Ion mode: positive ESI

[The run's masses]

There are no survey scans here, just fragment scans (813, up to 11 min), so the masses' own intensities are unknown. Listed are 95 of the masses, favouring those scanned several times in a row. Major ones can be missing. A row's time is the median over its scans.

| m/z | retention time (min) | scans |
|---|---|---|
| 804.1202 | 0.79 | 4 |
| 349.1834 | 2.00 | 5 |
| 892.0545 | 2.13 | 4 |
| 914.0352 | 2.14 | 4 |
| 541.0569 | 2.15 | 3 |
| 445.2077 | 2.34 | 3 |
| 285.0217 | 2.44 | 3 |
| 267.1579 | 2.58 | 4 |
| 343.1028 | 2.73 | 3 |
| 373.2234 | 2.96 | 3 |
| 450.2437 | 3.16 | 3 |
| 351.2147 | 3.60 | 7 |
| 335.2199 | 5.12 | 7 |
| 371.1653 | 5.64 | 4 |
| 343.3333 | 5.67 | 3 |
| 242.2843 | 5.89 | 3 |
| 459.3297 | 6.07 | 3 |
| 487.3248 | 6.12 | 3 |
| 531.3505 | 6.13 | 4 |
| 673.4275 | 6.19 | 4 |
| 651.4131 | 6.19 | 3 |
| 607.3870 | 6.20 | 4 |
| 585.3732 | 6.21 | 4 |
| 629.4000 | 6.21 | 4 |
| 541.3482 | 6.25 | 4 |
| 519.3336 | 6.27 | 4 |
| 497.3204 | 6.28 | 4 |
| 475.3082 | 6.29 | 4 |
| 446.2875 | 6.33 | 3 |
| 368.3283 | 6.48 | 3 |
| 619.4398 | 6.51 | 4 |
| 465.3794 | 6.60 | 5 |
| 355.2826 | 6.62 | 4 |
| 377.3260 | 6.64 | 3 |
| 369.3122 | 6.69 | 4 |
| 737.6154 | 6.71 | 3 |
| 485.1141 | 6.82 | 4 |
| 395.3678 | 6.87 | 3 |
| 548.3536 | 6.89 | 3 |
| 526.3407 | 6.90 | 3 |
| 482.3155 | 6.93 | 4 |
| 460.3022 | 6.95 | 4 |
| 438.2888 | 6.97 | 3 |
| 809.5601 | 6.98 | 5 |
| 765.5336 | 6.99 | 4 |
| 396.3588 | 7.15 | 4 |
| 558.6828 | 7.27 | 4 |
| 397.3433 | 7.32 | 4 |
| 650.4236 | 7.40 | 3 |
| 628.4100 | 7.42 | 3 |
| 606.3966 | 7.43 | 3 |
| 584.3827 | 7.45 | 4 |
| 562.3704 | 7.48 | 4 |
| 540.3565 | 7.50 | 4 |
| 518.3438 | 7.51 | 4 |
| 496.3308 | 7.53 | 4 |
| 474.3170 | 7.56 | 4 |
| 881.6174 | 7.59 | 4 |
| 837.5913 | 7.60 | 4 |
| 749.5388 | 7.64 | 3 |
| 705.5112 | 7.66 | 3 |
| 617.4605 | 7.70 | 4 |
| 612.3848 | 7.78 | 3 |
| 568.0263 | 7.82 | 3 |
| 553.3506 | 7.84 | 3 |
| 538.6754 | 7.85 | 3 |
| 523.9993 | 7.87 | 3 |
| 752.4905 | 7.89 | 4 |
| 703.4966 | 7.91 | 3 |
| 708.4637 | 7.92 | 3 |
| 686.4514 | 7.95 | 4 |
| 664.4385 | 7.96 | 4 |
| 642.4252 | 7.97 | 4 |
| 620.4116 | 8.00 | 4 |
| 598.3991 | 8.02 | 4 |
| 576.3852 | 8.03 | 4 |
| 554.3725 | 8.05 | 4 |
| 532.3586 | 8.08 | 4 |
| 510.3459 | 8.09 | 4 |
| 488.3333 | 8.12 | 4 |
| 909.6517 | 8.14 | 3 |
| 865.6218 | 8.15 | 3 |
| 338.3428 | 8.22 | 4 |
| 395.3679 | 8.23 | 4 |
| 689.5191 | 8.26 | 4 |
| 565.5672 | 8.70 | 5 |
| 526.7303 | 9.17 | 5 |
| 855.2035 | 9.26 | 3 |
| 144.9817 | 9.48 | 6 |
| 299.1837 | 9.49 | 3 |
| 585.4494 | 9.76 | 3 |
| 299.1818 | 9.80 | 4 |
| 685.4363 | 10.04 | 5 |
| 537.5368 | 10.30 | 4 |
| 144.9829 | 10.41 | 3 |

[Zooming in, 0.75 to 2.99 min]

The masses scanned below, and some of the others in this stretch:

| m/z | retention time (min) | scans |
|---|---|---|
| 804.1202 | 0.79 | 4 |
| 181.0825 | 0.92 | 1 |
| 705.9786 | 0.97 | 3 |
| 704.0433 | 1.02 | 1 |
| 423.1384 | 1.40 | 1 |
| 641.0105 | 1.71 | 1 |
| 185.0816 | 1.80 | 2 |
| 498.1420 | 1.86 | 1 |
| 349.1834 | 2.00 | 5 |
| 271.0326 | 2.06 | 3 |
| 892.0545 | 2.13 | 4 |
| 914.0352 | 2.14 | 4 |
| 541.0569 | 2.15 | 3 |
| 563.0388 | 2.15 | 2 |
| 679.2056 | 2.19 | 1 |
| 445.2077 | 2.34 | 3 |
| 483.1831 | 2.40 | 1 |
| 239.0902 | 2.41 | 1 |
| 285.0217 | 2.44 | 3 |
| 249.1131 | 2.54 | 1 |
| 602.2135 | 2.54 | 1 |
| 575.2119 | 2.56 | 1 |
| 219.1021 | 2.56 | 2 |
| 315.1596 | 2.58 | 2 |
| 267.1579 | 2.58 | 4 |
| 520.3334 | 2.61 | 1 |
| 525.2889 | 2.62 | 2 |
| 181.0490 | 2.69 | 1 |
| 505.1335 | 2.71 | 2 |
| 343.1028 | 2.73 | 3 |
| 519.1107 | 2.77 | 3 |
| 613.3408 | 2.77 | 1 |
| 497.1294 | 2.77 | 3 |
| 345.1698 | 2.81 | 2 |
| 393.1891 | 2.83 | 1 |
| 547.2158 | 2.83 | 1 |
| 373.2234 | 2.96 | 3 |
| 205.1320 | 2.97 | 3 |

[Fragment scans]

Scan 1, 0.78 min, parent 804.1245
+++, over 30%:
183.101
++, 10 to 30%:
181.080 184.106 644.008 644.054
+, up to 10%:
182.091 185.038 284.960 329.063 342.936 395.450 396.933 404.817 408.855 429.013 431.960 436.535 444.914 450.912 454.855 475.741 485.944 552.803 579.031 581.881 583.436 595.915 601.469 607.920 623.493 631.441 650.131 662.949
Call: Best ion formula, uncertain: C34H30NO22+. (p = 0.55).
Fragment ions: 183.101 C10H15O3+; 429.013 C12H13O17+

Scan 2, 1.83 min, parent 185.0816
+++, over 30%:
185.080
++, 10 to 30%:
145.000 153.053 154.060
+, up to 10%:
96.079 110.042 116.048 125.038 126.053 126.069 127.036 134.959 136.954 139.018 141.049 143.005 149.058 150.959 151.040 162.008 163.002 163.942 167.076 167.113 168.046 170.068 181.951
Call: Ion formula C9H13O4+; adduct and structure open. This scan alone may not settle the call.

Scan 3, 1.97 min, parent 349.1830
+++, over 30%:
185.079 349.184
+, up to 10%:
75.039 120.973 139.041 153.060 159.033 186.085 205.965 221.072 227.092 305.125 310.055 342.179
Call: Best ion formula, uncertain: C14H30NaO8+. This ion alone may not settle the call.

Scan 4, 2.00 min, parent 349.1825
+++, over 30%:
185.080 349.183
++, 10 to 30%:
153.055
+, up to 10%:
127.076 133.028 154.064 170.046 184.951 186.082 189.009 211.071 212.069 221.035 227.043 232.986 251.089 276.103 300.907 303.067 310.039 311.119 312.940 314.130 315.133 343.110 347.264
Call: Likely heptaethylene glycol, OCCOCCOCCOCCOCCOCCOCCO or a close isomer (C14H30O8, [M+Na]+). This ion alone may not settle the call. (p = 0.77).
Fragment ions: 153.055 C8H9O3+; 185.080 C9H13O4+; 349.183 C14H30NaO8+ (precursor)

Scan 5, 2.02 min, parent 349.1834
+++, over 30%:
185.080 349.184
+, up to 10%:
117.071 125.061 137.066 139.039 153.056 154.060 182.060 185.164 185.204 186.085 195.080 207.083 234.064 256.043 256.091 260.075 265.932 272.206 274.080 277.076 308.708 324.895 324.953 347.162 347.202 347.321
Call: Likely heptaethylene glycol, OCCOCCOCCOCCOCCOCCOCCO or a close isomer (C14H30O8, [M+Na]+). This ion alone may not settle the call. (p = 0.77).
Fragment ions: 117.071 C9H9+; 139.039 C7H7O3+; 185.080 C9H13O4+; 349.184 C14H30NaO8+ (precursor)

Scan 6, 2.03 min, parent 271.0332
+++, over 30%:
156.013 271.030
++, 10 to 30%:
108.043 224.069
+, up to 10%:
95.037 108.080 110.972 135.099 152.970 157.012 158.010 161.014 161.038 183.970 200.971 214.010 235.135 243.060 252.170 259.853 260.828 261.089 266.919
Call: Ion formula C9H11N4O2S2+; adduct and structure open. This scan alone may not settle the call.

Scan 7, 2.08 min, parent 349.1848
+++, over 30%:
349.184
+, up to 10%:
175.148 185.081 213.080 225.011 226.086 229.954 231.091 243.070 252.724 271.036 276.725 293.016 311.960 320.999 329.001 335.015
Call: Best ion formula, uncertain: C14H30NaO8+. This ion alone may not settle the call.

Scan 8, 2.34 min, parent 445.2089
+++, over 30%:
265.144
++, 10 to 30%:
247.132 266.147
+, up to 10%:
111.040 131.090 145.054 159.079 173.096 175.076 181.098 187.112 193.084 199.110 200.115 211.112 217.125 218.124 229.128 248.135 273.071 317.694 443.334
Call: Likely formula C21H32O10 ([M+H]+, ion C21H33O10+). This scan alone may not settle the call. (p = 0.80).
Fragment ions: 175.076 C11H11O2+; 247.132 C15H19O3+; 265.144 C15H21O4+
Possible structures for C21H32O10 [M+H]+ (probability): dihydrophaseic acid 4-O-glucoside, CC(C=CC1(O)C2(C)COC1(C)CC(OC1OC(CO)C(O)C(O)C1O)C2)=CC(=O)O (17%); not listed (83%)

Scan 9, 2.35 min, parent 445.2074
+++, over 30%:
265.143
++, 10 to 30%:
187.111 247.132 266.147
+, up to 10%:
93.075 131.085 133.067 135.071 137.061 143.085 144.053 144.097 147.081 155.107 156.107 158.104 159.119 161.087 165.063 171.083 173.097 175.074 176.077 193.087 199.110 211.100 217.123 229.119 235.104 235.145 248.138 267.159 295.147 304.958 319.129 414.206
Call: [M+H]+ of C21H32O10; a weak lead is dihydrophaseic acid 4-O-glucoside, CC(C=CC1(O)C2(C)COC1(C)CC(OC1OC(CO)C(O)C(O)C1O)C2)=CC(=O)O or something close to it. (p = 0.67). Class: Prenol lipids.
Fragment ions: 131.085 C10H11+; 147.081 C10H11O+; 175.074 C11H11O2+; 187.111 C13H15O+; 217.123 C14H17O2+; 247.132 C15H19O3+; 265.143 C15H21O4+

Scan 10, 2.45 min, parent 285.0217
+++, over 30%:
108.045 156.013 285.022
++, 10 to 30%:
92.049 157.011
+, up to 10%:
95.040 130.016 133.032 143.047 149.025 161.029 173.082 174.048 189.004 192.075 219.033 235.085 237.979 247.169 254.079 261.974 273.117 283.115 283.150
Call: Ion formula C10H10ClN4O2S+; adduct and structure open. This scan alone may not settle the call.

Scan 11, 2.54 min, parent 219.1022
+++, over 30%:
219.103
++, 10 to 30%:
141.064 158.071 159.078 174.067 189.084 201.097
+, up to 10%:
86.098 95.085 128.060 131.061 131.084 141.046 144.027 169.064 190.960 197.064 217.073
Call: By mass alone: 95.085 C7H11+. Formula: undetermined. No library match.

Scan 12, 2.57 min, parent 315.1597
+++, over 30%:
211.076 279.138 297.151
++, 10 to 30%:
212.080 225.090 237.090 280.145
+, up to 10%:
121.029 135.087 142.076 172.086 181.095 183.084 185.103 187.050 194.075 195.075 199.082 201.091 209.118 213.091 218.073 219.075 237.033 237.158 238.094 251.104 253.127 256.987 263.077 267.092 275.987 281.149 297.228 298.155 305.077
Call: Best ion formula, uncertain: C19H23O4+. This scan alone may not settle the call.

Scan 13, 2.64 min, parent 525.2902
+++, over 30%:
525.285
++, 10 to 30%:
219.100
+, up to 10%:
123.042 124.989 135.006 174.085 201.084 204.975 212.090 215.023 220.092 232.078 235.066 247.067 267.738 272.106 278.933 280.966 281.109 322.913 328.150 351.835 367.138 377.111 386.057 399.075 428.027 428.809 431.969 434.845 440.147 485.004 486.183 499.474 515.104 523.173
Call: Best ion formula, uncertain: C22H46NaO12+. This ion alone may not settle the call.

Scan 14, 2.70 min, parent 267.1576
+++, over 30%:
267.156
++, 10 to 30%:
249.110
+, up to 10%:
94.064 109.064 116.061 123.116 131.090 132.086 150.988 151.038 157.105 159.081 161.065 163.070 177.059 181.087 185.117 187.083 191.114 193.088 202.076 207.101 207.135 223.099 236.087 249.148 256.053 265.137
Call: Losses from the precursor: C2H4O2 to 207.135. By mass alone: 94.064 C6H8N+. Formula: undetermined. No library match.

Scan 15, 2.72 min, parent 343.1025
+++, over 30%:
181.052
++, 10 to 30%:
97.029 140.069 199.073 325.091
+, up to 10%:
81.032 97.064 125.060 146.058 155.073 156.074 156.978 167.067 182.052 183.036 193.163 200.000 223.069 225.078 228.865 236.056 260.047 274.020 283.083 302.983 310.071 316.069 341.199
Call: Ion formula C15H19O9+; adduct and structure open. This scan alone may not settle the call. Much of the strong signal is not assigned to this ion.

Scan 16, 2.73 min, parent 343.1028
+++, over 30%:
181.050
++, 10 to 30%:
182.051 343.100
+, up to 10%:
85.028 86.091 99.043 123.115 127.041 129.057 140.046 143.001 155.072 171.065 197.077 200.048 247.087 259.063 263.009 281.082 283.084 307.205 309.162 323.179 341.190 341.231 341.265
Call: Likely formula C15H18O9 ([M+H]+, ion C15H19O9+). (p = 0.78).
Fragment ions: 85.028 C4H5O2+; 171.065 C8H11O4+; 181.050 C9H9O4+; 343.100 C15H19O9+ (precursor)

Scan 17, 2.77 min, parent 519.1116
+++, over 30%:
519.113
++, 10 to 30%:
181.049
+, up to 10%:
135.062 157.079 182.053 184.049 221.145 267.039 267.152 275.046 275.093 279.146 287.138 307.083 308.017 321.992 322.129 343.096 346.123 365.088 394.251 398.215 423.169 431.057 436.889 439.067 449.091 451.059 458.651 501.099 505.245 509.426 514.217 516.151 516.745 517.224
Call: Best ion formula, uncertain: C22H24NaO13+. This scan alone may not settle the call.

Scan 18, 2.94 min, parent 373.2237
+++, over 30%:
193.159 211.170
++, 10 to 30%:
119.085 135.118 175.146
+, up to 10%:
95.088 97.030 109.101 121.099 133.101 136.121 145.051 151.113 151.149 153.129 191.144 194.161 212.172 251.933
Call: Ion formula C19H33O7+; adduct and structure open. This scan alone may not settle the call.

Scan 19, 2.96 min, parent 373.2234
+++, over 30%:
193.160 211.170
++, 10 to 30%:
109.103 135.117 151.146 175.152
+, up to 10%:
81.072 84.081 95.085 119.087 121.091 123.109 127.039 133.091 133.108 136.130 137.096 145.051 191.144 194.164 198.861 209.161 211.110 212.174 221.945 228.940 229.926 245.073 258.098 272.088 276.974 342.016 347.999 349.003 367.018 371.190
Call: Ion formula C19H33O7+; adduct and structure open. This scan alone may not settle the call.

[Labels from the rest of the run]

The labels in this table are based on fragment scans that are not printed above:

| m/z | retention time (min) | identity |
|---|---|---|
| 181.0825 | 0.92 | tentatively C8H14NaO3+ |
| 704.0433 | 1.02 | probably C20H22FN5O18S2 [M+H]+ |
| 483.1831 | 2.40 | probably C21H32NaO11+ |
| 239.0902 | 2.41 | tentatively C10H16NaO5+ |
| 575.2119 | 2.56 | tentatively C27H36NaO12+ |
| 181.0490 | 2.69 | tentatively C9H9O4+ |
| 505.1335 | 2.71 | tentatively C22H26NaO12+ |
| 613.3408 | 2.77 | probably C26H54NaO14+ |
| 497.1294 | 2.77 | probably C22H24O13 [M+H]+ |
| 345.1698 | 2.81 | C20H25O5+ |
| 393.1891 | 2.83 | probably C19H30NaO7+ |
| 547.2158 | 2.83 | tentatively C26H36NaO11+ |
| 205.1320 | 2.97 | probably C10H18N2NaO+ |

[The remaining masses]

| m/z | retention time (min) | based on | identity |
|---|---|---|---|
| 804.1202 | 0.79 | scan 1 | tentatively C34H30NO22+ |
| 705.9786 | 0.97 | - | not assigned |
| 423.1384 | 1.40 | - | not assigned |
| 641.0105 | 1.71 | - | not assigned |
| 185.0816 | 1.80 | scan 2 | probably C9H13O4+ |
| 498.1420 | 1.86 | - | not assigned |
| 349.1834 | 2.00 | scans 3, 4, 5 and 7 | likely heptaethylene glycol or an isomer, C14H30O8 [M+Na]+, usually a lab contaminant |
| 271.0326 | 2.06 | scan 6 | probably C9H11N4O2S2+ |
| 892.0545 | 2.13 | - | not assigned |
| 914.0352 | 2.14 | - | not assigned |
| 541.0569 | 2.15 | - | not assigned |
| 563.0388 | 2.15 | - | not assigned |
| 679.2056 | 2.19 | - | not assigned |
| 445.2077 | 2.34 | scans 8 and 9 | tentatively dihydrophaseic acid 4-O-glucoside or an isomer, C21H32O10 [M+H]+ |
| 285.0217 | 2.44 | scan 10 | probably C10H10ClN4O2S+ |
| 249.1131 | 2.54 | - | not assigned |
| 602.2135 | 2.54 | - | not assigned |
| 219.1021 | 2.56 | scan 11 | not assigned |
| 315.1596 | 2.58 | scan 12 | tentatively C19H23O4+ |
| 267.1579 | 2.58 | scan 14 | not assigned |
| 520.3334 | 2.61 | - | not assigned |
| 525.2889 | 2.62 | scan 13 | tentatively C22H46NaO12+ |
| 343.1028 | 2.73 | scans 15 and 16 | probably C15H18O9 [M+H]+ |
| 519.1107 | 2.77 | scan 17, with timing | probably [M+Na]+ of the molecule that gives 497.1294 (C22H24O13) |
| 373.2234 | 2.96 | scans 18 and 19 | probably C19H33O7+ |

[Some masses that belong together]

- At 2.77 min, 2 masses probably come from one molecule, C22H24O13: 497.1294 [M+H]+ and 519.1107 [M+Na]+.